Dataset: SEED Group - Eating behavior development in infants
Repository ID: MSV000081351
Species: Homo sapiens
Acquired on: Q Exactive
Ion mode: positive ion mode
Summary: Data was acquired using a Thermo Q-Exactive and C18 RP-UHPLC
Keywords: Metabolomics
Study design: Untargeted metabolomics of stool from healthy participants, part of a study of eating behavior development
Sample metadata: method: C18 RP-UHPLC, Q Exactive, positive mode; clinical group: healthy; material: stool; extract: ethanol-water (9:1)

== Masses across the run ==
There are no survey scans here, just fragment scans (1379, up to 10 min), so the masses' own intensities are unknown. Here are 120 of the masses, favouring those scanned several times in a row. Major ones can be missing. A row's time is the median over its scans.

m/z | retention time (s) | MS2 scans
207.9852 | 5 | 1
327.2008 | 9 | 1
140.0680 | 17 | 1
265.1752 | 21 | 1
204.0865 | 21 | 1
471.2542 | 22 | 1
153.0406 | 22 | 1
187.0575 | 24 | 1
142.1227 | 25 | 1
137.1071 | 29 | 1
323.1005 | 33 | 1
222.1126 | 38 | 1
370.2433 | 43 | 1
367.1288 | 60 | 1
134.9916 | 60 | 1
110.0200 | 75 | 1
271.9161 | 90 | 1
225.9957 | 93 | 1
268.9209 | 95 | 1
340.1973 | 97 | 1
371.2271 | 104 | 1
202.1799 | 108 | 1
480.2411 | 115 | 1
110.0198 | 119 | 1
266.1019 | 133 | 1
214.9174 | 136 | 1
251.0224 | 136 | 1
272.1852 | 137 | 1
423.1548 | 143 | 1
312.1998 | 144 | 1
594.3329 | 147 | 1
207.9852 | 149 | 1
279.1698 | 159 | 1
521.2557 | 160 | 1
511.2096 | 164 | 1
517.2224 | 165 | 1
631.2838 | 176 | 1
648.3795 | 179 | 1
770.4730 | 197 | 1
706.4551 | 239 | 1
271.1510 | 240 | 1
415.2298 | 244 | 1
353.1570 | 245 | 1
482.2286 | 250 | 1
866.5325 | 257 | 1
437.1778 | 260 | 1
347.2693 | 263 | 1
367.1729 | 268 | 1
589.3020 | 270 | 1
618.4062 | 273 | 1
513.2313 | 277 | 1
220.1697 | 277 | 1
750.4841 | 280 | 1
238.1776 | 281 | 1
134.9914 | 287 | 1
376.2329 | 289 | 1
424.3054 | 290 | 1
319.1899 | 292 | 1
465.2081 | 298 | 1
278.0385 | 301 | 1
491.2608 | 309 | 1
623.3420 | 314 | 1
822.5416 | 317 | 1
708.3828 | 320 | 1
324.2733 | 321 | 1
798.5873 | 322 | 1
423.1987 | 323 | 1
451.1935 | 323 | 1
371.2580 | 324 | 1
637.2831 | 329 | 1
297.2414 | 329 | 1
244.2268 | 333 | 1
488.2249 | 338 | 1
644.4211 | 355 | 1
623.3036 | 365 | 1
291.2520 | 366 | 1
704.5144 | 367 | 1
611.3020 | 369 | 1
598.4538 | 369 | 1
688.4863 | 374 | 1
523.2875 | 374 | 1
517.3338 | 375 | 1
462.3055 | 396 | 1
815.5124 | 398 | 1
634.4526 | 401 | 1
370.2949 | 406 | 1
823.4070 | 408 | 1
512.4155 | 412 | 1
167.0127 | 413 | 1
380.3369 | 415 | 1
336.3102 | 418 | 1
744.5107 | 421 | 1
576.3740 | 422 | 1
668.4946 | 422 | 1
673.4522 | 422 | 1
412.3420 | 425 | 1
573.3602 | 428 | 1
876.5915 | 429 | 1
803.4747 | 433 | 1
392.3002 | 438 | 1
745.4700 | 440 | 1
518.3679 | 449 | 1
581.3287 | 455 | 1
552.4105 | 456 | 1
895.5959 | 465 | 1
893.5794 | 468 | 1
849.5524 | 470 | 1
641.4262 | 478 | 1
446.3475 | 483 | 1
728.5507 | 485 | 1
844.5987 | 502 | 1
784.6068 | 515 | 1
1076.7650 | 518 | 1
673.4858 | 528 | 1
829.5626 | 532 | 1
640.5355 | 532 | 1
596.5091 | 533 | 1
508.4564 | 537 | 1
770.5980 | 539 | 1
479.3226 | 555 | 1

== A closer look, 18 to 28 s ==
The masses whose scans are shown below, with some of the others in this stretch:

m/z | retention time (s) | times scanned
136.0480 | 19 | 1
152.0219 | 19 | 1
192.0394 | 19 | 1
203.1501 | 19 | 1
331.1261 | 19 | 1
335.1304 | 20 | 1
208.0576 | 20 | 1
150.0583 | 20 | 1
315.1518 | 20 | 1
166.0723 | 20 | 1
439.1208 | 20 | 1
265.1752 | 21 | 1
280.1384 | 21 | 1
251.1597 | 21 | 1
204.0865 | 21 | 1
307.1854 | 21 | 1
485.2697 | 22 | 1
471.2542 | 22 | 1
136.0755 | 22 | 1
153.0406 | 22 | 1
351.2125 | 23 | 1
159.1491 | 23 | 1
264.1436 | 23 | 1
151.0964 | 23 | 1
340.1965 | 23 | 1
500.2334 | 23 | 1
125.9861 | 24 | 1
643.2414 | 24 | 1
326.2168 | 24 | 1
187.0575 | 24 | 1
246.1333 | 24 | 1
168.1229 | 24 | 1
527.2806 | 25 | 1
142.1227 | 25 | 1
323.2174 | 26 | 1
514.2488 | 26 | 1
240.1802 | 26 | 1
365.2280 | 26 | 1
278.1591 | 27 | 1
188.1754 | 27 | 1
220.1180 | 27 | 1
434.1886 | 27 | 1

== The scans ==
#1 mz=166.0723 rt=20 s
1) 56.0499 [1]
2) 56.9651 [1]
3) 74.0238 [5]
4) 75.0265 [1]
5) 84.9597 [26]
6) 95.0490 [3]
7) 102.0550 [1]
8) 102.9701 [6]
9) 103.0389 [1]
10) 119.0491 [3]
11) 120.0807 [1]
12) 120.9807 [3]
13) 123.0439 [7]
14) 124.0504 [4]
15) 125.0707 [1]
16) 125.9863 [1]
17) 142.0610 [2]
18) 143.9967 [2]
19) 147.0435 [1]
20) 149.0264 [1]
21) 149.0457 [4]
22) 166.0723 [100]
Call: Ion C6H8N5O+, likely [M+H]+ of C6H7N5O; structure open.

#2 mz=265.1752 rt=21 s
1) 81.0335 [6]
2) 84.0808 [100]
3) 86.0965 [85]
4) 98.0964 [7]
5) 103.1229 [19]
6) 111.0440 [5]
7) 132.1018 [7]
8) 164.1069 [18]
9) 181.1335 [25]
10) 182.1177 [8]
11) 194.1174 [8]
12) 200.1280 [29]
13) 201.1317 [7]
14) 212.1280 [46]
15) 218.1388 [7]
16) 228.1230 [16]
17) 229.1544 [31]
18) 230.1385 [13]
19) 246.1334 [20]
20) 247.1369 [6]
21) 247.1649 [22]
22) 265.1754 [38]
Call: Ion C11H25N2O5+, likely [M+H]+ of C11H24N2O5; structure open. (p = 0.97). Class: Organooxygen compounds.
Possible structures for C11H24N2O5 [M+H]+ (probability):
  NCCCCCNCC(=O)C(O)C(O)C(O)CO (in silico) (13%)
  NCCCCCNC(C=O)C(O)C(O)C(O)CO (in silico) (3%)
  not listed (84%)
Assigned peaks:
  265.1754 = C11H25N2O5+ (precursor)
  247.1649 = C11H23N2O4+ (loss of H2O)
  230.1385 = C11H20NO4+ (loss of H2O + NH3)
  229.1544 = C11H21N2O3+ (loss of 2 H2O)
  218.1388 = C10H20NO4+ (loss of CH5NO)
  212.1280 = C11H18NO3+ (loss of 2 H2O + NH3)
  200.1280 = C10H18NO3+
  194.1174 = C11H16NO2+
  182.1177 = C10H16NO2+
  181.1335 = C10H17N2O+
  164.1069 = C10H14NO+
  132.1018 = C6H14NO2+ (loss of C5H11NO3)
  111.0440 = C6H7O2+
  103.1229 = C5H15N2+ (loss of C6H10O5)
  98.0964 = C6H12N+ (loss of C5H13NO5)
  86.0965 = C5H12N+ (loss of C6H13NO5)
  84.0808 = C5H10N+ (loss of C6H15NO5)
  81.0335 = C5H5O+

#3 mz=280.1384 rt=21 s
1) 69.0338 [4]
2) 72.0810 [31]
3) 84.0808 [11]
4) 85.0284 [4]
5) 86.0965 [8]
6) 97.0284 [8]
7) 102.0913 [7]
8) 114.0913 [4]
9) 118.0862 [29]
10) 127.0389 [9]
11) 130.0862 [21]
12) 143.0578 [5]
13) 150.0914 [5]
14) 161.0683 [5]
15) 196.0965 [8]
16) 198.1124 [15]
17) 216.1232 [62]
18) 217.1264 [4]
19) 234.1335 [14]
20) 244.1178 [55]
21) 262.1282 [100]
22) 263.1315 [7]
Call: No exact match. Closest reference: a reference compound, CC(C)(C)C(N)C(=O)OCC(=O)C(O)C(O)C(O)CO ([M+H]+ 294.1547), shifted by -14.0157 (-CH2). So [M+H]+ of C11H21NO7. Suggests one CH2 fewer (demethylated form or lower homolog). The formula is firmer than the structure.
Assigned peaks:
  262.1282 = C11H20NO6+ (loss of H2O)
  244.1178 = C11H18NO5+ (loss of 2 H2O)
  234.1335 = C10H20NO5+ (loss of CH2O2)
  216.1232 = C10H18NO4+ (loss of CH2O2 + H2O)
  198.1124 = C10H16NO3+
  196.0965 = C10H14NO3+
  150.0914 = C9H12NO+
  130.0862 = C6H12NO2+ (loss of C5H10O5)
  118.0862 = C5H12NO2+ (loss of C6H10O5)
  114.0913 = C6H12NO+ (loss of C5H10O6)
  102.0913 = C5H12NO+ (loss of C6H10O6)
  97.0284 = C5H5O2+
  86.0965 = C5H12N+ (loss of C6H10O7)
  85.0284 = C4H5O2+ (loss of C7H17NO5)
  84.0808 = C5H10N+ (loss of C6H12O7)
  72.0810 = C4H10N+

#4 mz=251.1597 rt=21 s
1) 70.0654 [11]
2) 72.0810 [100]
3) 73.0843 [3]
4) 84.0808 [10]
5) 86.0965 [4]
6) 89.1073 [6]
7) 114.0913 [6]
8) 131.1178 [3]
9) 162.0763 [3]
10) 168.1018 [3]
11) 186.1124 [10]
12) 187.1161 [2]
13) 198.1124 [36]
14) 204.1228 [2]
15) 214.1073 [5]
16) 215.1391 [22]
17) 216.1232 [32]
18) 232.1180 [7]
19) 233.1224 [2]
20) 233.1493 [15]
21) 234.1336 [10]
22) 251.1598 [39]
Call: Ion C10H23N2O5+, likely [M+H]+ of C10H22N2O5; structure open. (p = 0.98). Class: Organooxygen compounds.
Possible structures for C10H22N2O5 [M+H]+ (probability):
  NCCCCNCC(=O)C(O)C(O)C(O)CO (in silico) (5%)
  NCCCCNC1C(O)OC(CO)C(O)C1O (in silico) (4%)
  NCCCCNCC1(O)OC(CO)C(O)C1O (in silico) (4%)
  NCCCCNC(C=O)C(O)C(O)C(O)CO (in silico) (3%)
  not listed (84%)
Assigned peaks:
  251.1598 = C10H23N2O5+ (precursor)
  234.1336 = C10H20NO5+ (loss of NH3)
  233.1493 = C10H21N2O4+ (loss of H2O)
  216.1232 = C10H18NO4+ (loss of H2O + NH3)
  215.1391 = C10H19N2O3+ (loss of 2 H2O)
  198.1124 = C10H16NO3+ (loss of 2 H2O + NH3)
  186.1124 = C9H16NO3+
  114.0913 = C6H12NO+ (loss of C4H11NO4)
  89.1073 = C4H13N2+ (loss of C6H10O5)
  86.0965 = C5H12N+ (loss of C5H11NO5)
  84.0808 = C5H10N+ (loss of C5H13NO5)
  72.0810 = C4H10N+ (loss of C6H13NO5)
  70.0654 = C4H8N+ (loss of C6H15NO5)

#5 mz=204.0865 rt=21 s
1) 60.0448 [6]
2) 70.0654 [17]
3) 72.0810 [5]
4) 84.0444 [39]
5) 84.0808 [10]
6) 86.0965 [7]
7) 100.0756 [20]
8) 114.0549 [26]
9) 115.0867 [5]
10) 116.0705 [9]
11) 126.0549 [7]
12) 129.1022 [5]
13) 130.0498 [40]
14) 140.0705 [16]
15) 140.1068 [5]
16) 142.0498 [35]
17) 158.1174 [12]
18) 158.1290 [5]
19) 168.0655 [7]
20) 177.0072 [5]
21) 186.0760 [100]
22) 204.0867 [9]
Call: Ion C8H14NO5+, likely [M+H]+ of C8H13NO5; structure open. (p = 0.83). Class: Carboxylic acids and derivatives.
Assigned peaks:
  204.0867 = C8H14NO5+ (precursor)
  186.0760 = C8H12NO4+ (loss of H2O)
  168.0655 = C8H10NO3+ (loss of 2 H2O)
  142.0498 = C6H8NO3+ (loss of C2H6O2)
  140.0705 = C7H10NO2+ (loss of CH2O2 + H2O)
  130.0498 = C5H8NO3+ (loss of C3H6O2)
  126.0549 = C6H8NO2+ (loss of C2H6O3)
  116.0705 = C5H10NO2+ (loss of C3H4O3)
  114.0549 = C5H8NO2+ (loss of C3H6O3)
  100.0756 = C5H10NO+ (loss of C3H4O4)
  86.0965 = C5H12N+ (loss of C3H2O5)
  84.0808 = C5H10N+ (loss of C3H4O5)
  84.0444 = C4H6NO+ (loss of C4H8O4)
  72.0810 = C4H10N+ (loss of C4H4O5)
  70.0654 = C4H8N+ (loss of C4H6O5)
  60.0448 = C2H6NO+ (loss of C6H8O4)

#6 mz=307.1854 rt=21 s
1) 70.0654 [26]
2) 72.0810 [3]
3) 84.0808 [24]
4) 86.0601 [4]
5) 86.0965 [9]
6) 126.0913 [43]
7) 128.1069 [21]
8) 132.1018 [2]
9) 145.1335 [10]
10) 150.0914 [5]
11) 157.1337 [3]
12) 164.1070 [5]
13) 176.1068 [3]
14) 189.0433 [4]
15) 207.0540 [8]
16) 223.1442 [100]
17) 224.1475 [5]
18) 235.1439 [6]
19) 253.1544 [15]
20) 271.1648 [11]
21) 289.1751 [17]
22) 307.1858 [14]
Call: Ion C13H27N2O6+, likely [M+H]+ of C13H26N2O6; structure open. (p = 0.99). Class: Organooxygen compounds.
Possible structures for C13H26N2O6 [M+H]+ (probability):
  CC(=O)NCCCCCNCC(=O)C(O)C(O)C(O)CO (in silico) (22%)
  not listed (78%)
Assigned peaks:
  307.1858 = C13H27N2O6+ (precursor)
  289.1751 = C13H25N2O5+ (loss of H2O)
  271.1648 = C13H23N2O4+ (loss of 2 H2O)
  253.1544 = C13H21N2O3+ (loss of 3 H2O)
  235.1439 = C13H19N2O2+
  223.1442 = C12H19N2O2+
  164.1070 = C10H14NO+
  150.0914 = C9H12NO+
  145.1335 = C7H17N2O+ (loss of C6H10O5)
  128.1069 = C7H14NO+ (loss of C6H13NO5)
  126.0913 = C7H12NO+ (loss of C6H15NO5)
  86.0965 = C5H12N+
  86.0601 = C4H8NO+
  84.0808 = C5H10N+
  70.0654 = C4H8N+

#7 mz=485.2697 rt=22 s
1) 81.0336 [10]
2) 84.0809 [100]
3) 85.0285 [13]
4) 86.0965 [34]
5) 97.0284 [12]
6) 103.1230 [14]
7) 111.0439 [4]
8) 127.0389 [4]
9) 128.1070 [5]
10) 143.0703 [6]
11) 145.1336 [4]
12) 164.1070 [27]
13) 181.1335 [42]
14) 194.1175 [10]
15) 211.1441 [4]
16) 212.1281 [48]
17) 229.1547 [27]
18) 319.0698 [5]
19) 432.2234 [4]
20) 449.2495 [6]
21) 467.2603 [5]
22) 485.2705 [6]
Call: Formula candidates: C20H41N2O11+ 0.64; C21H37N6O7+ 0.17. If C20H41N2O11+: fragment formulas: 467.2603 C20H39N2O10+, 449.2495 C20H37N2O9+, 229.1547 C11H21N2O3+, 212.1281 C11H18NO3+, 194.1175 C11H16NO2+, 181.1335 C10H17N2O+, 164.1070 C10H14NO+, 143.0703 C7H11O3+, 128.1070 C7H14NO+, 127.0389 C6H7O3+, 111.0439 C6H7O2+, 103.1230 C5H15N2+, 97.0284 C5H5O2+, 86.0965 C5H12N+, 85.0285 C4H5O2+, 84.0809 C5H10N+, 81.0336 C5H5O+. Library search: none.

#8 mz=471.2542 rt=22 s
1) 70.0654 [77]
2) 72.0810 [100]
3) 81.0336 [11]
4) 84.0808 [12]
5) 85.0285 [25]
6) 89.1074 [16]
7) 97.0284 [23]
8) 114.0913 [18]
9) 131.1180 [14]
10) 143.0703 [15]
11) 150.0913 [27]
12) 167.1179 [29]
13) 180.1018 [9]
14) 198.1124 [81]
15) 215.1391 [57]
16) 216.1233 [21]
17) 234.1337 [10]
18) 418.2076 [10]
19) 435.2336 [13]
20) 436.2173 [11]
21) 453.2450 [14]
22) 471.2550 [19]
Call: Losses from the precursor: H2O to 453.2450, H2O + NH3 to 436.2173, 2 H2O to 435.2336. Formula candidates: C19H39N2O11+ 0.70; C20H35N6O7+ 0.08. The first would be C19H38N2O11 as [M+H]+. If C19H39N2O11+: assigned product ions: 453.2450 C19H37N2O10+, 436.2173 C19H34NO10+, 435.2336 C19H35N2O9+, 418.2076 C19H32NO9+, 234.1337 C10H20NO5+, 216.1233 C10H18NO4+, 215.1391 C10H19N2O3+, 198.1124 C10H16NO3+, 180.1018 C10H14NO2+, 167.1179 C9H15N2O+, 150.0913 C9H12NO+, 143.0703 C7H11O3+, 131.1180 C6H15N2O+, 114.0913 C6H12NO+, 97.0284 C5H5O2+, 89.1074 C4H13N2+, 85.0285 C4H5O2+, 84.0808 C5H10N+, 81.0336 C5H5O+, 72.0810 C4H10N+, 70.0654 C4H8N+. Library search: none.

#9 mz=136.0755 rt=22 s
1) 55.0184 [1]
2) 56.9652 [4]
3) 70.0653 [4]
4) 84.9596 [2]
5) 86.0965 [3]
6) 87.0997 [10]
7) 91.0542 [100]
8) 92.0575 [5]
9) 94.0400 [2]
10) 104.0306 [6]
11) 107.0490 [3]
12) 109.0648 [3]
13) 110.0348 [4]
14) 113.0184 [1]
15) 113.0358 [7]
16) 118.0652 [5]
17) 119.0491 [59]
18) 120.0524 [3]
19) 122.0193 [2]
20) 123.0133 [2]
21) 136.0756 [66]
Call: Ion formula C8H10NO+; adduct and structure open. (p = 1.00).
Assigned peaks:
  136.0756 = C8H10NO+ (precursor)
  119.0491 = C8H7O+ (loss of NH3)
  118.0652 = C8H8N+ (loss of H2O)
  91.0542 = C7H7+ (loss of CH3NO)
  70.0653 = C4H8N+ (loss of C4H2O)

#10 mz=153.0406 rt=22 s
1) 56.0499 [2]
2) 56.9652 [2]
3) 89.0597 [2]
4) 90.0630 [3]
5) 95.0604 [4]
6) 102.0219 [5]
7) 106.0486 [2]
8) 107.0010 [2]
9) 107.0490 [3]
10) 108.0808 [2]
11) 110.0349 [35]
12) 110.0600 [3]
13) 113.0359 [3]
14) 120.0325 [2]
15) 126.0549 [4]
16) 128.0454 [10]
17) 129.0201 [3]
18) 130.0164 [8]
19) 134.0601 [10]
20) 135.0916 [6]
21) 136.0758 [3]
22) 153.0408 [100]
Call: Ion C5H5N4O2+, likely [M+H]+ of C5H4N4O2; structure open.

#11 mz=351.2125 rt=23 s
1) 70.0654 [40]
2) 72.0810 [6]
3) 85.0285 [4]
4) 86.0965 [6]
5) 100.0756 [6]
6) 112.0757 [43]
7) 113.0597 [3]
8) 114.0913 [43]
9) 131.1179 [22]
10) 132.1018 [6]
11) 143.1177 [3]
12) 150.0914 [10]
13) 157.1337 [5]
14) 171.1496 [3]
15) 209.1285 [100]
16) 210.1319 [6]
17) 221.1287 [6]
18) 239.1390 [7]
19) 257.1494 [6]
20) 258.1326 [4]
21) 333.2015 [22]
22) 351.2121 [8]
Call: Losses from the precursor: H2O to 333.2015. Formula candidates: C15H31N2O7+ 0.67. The first would be C15H30N2O7 as [M+H]+. If C15H31N2O7+: fragment formulas: 333.2015 C15H29N2O6+, 257.1494 C12H21N2O4+, 239.1390 C12H19N2O3+, 221.1287 C12H17N2O2+, 157.1337 C8H17N2O+, 150.0914 C9H12NO+, 132.1018 C6H14NO2+, 131.1179 C6H15N2O+, 114.0913 C6H12NO+, 112.0757 C6H10NO+, 100.0756 C5H10NO+, 86.0965 C5H12N+, 85.0285 C4H5O2+, 72.0810 C4H10N+, 70.0654 C4H8N+. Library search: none.

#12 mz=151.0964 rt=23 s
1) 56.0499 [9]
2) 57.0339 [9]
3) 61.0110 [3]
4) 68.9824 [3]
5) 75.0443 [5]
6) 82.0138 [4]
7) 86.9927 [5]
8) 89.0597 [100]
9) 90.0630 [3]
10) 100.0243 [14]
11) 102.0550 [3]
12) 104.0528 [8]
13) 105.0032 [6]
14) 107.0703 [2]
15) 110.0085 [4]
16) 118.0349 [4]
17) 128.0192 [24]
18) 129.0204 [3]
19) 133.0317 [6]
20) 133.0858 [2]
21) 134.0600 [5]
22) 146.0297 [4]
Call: Likely Triethylene glycol, OCCOCCOCCO (C6H14O4, [M+H]+). (p = 0.77). Class: Organooxygen compounds.
Possible structures for C6H14O4 [M+H]+ (probability):
  Triethylene glycol, OCCOCCOCCO (77%)
  not listed (23%)
Assigned peaks:
  89.0597 = C4H9O2+ (loss of C2H6O2)
  75.0443 = C3H7O2+ (loss of C3H8O2)
  57.0339 = C3H5O+

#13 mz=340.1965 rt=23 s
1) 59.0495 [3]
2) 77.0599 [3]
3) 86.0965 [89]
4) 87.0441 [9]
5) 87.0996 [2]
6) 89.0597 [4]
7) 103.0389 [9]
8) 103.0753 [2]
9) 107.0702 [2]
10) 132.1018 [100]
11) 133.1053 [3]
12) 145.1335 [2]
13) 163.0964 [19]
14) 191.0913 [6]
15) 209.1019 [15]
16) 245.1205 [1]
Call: Tentative composition C14H30NO8+. (p = 0.66).
Assigned peaks:
  209.1019 = C8H17O6+ (loss of C6H13NO2)
  191.0913 = C8H15O5+ (loss of C6H15NO3)
  163.0964 = C7H15O4+ (loss of C7H15NO4)
  132.1018 = C6H14NO2+
  103.0389 = C4H7O3+
  87.0441 = C4H7O2+
  86.0965 = C5H12N+

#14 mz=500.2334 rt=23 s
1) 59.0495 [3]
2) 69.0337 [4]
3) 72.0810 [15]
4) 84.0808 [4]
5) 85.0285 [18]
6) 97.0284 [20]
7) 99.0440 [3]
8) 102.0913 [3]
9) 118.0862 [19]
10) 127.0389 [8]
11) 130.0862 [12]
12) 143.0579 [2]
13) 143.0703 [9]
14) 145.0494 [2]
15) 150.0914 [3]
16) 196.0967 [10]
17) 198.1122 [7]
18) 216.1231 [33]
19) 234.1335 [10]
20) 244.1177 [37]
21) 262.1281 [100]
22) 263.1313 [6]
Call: Ion formula C20H38NO13+; adduct and structure open. (p = 0.97).
Assigned peaks:
  262.1281 = C11H20NO6+
  244.1177 = C11H18NO5+
  234.1335 = C10H20NO5+
  216.1231 = C10H18NO4+
  198.1122 = C10H16NO3+
  196.0967 = C10H14NO3+
  143.0703 = C7H11O3+
  130.0862 = C6H12NO2+
  127.0389 = C6H7O3+
  118.0862 = C5H12NO2+
  97.0284 = C5H5O2+
  85.0285 = C4H5O2+
  84.0808 = C5H10N+
  72.0810 = C4H10N+

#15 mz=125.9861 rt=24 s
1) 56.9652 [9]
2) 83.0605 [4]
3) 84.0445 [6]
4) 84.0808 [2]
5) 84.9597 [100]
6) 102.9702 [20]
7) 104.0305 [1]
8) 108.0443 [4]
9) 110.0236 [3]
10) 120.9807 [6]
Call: Reads as calcium adduct ion (CaC3H4NO2+). (p = 0.65)

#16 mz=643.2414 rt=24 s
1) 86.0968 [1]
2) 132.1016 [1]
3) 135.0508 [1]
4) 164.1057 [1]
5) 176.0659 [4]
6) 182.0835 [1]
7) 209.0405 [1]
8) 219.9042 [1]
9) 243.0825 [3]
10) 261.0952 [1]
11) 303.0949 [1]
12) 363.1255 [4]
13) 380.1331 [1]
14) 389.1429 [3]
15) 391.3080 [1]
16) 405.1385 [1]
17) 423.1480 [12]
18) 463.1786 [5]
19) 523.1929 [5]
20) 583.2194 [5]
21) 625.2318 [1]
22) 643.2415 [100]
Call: Ion C24H44NaO18+, likely [M+Na]+ of C24H44O18; structure open. This ion alone may not settle the call. (p = 0.77).
Assigned peaks:
  643.2415 = C24H44NaO18+ (precursor)
  625.2318 = C24H42NaO17+ (loss of H2O)
  583.2194 = C22H40NaO16+ (loss of C2H4O2)
  463.1786 = C18H32NaO12+ (loss of C6H12O6)
  389.1429 = C15H26NaO10+
  363.1255 = C13H24NaO10+
  261.0952 = C9H18NaO7+

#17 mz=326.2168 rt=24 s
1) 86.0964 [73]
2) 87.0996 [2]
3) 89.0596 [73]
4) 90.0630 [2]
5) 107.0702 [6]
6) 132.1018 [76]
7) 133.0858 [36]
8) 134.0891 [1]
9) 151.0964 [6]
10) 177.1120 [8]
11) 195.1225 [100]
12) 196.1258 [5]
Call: Tentative composition C14H32NO7+. This ion alone may not settle the call. (p = 0.87).
Assigned peaks:
  195.1225 = C8H19O5+ (loss of C6H13NO2)
  177.1120 = C8H17O4+ (loss of C6H15NO3)
  151.0964 = C6H15O4+ (loss of C8H17NO3)
  132.1018 = C6H14NO2+ (loss of C8H18O5)
  107.0702 = C4H11O3+
  89.0596 = C4H9O2+
  86.0964 = C5H12N+

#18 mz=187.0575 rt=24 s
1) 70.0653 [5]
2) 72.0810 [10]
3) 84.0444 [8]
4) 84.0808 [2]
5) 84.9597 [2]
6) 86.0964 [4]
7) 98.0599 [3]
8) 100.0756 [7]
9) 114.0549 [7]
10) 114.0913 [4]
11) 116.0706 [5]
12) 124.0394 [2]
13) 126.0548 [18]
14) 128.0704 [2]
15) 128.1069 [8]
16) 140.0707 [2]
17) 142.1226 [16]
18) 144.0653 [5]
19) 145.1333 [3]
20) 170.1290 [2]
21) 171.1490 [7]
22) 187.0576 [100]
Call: Small ions: 114.0549 C5H8NO2+, 84.0444 C4H6NO+. Commonly read as 84.0444 (glutamate or glutamine fragment), though other structures fit. Formula: undetermined. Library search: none.

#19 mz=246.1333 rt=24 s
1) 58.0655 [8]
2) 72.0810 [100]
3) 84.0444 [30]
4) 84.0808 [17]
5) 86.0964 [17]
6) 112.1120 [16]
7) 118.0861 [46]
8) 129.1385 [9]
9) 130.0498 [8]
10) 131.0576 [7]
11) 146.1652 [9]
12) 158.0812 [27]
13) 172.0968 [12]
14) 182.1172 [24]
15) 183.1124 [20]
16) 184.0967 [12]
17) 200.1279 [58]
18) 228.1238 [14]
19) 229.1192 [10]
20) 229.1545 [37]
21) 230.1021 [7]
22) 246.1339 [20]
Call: Ion formula C11H20NO5+; adduct and structure open. (p = 0.99). Class: Carboxylic acids and derivatives.
Assigned peaks:
  246.1339 = C11H20NO5+ (precursor)
  230.1021 = C10H16NO5+ (loss of CH4)
  228.1238 = C11H18NO4+ (loss of H2O)
  200.1279 = C10H18NO3+ (loss of CH2O2)
  184.0967 = C9H14NO3+ (loss of C2H6O2)
  182.1172 = C10H16NO2+ (loss of CH2O2 + H2O)
  172.0968 = C8H14NO3+ (loss of C3H6O2)
  158.0812 = C7H12NO3+ (loss of C4H8O2)
  130.0498 = C5H8NO3+ (loss of C6H12O2)
  118.0861 = C5H12NO2+ (loss of C6H8O3)
  112.1120 = C7H14N+ (loss of C4H6O5)
  86.0964 = C5H12N+ (loss of C6H8O5)
  84.0808 = C5H10N+ (loss of C6H10O5)
  84.0444 = C4H6NO+ (loss of C7H14O4)
  72.0810 = C4H10N+ (loss of C7H10O5)
  58.0655 = C3H8N+ (loss of C8H12O5)

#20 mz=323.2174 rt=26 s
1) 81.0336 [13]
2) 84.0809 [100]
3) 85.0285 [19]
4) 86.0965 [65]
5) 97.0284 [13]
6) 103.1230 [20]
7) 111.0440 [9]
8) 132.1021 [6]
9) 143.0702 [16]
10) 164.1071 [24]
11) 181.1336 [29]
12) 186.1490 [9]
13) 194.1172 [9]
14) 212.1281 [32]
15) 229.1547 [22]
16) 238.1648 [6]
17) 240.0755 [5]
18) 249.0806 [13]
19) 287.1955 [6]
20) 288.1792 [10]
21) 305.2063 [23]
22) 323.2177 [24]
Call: Tentative composition C14H31N2O6+. (p = 0.73).
Possible structures for C14H27NO6 [M+NH4]+ (probability):
  amiprilose, CN(C)CCCOC1C(C(O)CO)OC2OC(C)(C)OC21 (10%)
  not listed (90%)
Assigned peaks:
  323.2177 = C14H31N2O6+ (precursor)
  305.2063 = C14H29N2O5+ (loss of H2O)
  288.1792 = C14H26NO5+ (loss of H2O + NH3)
  287.1955 = C14H27N2O4+ (loss of 2 H2O)
  238.1648 = C10H24NO5+ (loss of C4H7NO)
  229.1547 = C11H21N2O3+
  212.1281 = C11H18NO3+
  194.1172 = C11H16NO2+
  186.1490 = C10H20NO2+ (loss of C4H11NO4)
  164.1071 = C10H14NO+
  143.0702 = C7H11O3+
  132.1021 = C6H14NO2+ (loss of C8H17NO4)
  111.0440 = C6H7O2+
  103.1230 = C5H15N2+
  97.0284 = C5H5O2+
  86.0965 = C5H12N+
  85.0285 = C4H5O2+
  84.0809 = C5H10N+
  81.0336 = C5H5O+

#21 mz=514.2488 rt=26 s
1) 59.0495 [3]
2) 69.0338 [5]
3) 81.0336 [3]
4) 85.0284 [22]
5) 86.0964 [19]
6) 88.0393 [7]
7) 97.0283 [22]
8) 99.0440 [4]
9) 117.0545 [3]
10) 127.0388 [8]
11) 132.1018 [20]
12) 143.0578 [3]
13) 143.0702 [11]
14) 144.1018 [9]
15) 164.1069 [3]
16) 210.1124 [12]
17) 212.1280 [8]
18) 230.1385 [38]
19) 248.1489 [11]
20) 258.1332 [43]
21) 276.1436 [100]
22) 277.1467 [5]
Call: Precursor ion composition C21H40NO13+; no structure assigned.
Assigned peaks:
  276.1436 = C12H22NO6+
  258.1332 = C12H20NO5+
  248.1489 = C11H22NO5+
  230.1385 = C11H20NO4+
  212.1280 = C11H18NO3+
  210.1124 = C11H16NO3+
  144.1018 = C7H14NO2+
  143.0702 = C7H11O3+
  132.1018 = C6H14NO2+
  127.0388 = C6H7O3+
  97.0283 = C5H5O2+
  88.0393 = C3H6NO2+
  86.0964 = C5H12N+
  85.0284 = C4H5O2+
  69.0338 = C4H5O+

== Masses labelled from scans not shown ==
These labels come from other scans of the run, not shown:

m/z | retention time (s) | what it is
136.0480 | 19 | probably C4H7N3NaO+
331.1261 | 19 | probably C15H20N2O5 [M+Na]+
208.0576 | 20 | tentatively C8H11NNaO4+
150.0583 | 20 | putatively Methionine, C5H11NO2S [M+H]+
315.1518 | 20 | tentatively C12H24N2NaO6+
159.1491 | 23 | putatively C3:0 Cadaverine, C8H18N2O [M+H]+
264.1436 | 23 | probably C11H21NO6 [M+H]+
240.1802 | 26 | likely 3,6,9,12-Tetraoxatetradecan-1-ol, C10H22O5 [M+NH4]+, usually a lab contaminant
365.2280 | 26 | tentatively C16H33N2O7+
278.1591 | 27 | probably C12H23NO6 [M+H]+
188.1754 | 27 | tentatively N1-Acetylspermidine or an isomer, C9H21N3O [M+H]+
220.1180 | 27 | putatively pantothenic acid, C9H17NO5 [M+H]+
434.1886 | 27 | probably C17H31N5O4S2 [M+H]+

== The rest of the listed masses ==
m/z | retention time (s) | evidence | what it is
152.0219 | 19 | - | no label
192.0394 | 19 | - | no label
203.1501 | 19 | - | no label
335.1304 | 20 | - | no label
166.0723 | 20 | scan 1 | probably C6H7N5O [M+H]+
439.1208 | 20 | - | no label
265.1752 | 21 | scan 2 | probably C11H24N2O5 [M+H]+
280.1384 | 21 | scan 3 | probably C11H21NO7 [M+H]+
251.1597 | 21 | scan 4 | probably C10H22N2O5 [M+H]+
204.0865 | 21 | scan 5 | probably C8H13NO5 [M+H]+
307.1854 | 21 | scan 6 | probably C13H26N2O6 [M+H]+
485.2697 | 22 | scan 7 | no label
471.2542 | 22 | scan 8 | no label
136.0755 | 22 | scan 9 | C8H10NO+
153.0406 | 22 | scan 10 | probably C5H4N4O2 [M+H]+
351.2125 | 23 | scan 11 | no label
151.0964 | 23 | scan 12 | likely Triethylene glycol, C6H14O4 [M+H]+, usually a lab contaminant
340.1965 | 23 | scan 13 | tentatively C14H30NO8+
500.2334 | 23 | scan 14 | C20H38NO13+
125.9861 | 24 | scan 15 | probably a calcium adduct ion
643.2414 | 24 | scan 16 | probably C24H44O18 [M+Na]+
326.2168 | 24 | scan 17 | tentatively C14H32NO7+
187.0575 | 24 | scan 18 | no label
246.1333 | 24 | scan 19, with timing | probably [M+H-H2O]+ of the molecule that gives 264.1436 (C11H21NO6)
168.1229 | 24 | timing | probably [M+NH4]+ of the molecule that gives 151.0964 (likely Triethylene glycol), usually a lab contaminant
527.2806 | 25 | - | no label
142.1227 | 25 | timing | probably [M+H-NH3]+ of the molecule that gives 159.1491 (putatively C3:0 Cadaverine)
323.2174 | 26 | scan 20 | tentatively C14H31N2O6+
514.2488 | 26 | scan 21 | C21H40NO13+

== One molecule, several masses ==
- At 23 s, 2 masses probably come from one molecule, putatively C3:0 Cadaverine (C8H18N2O): 159.1491 [M+H]+ and 142.1227 [M+H-NH3]+.
- At 23 s, 2 masses probably come from one molecule, C11H21NO6: 264.1436 [M+H]+ and 246.1333 [M+H-H2O]+.
- At 23 s, 2 masses probably come from one molecule, likely Triethylene glycol (C6H14O4), usually a lab contaminant: 151.0964 [M+H]+ and 168.1229 [M+NH4]+.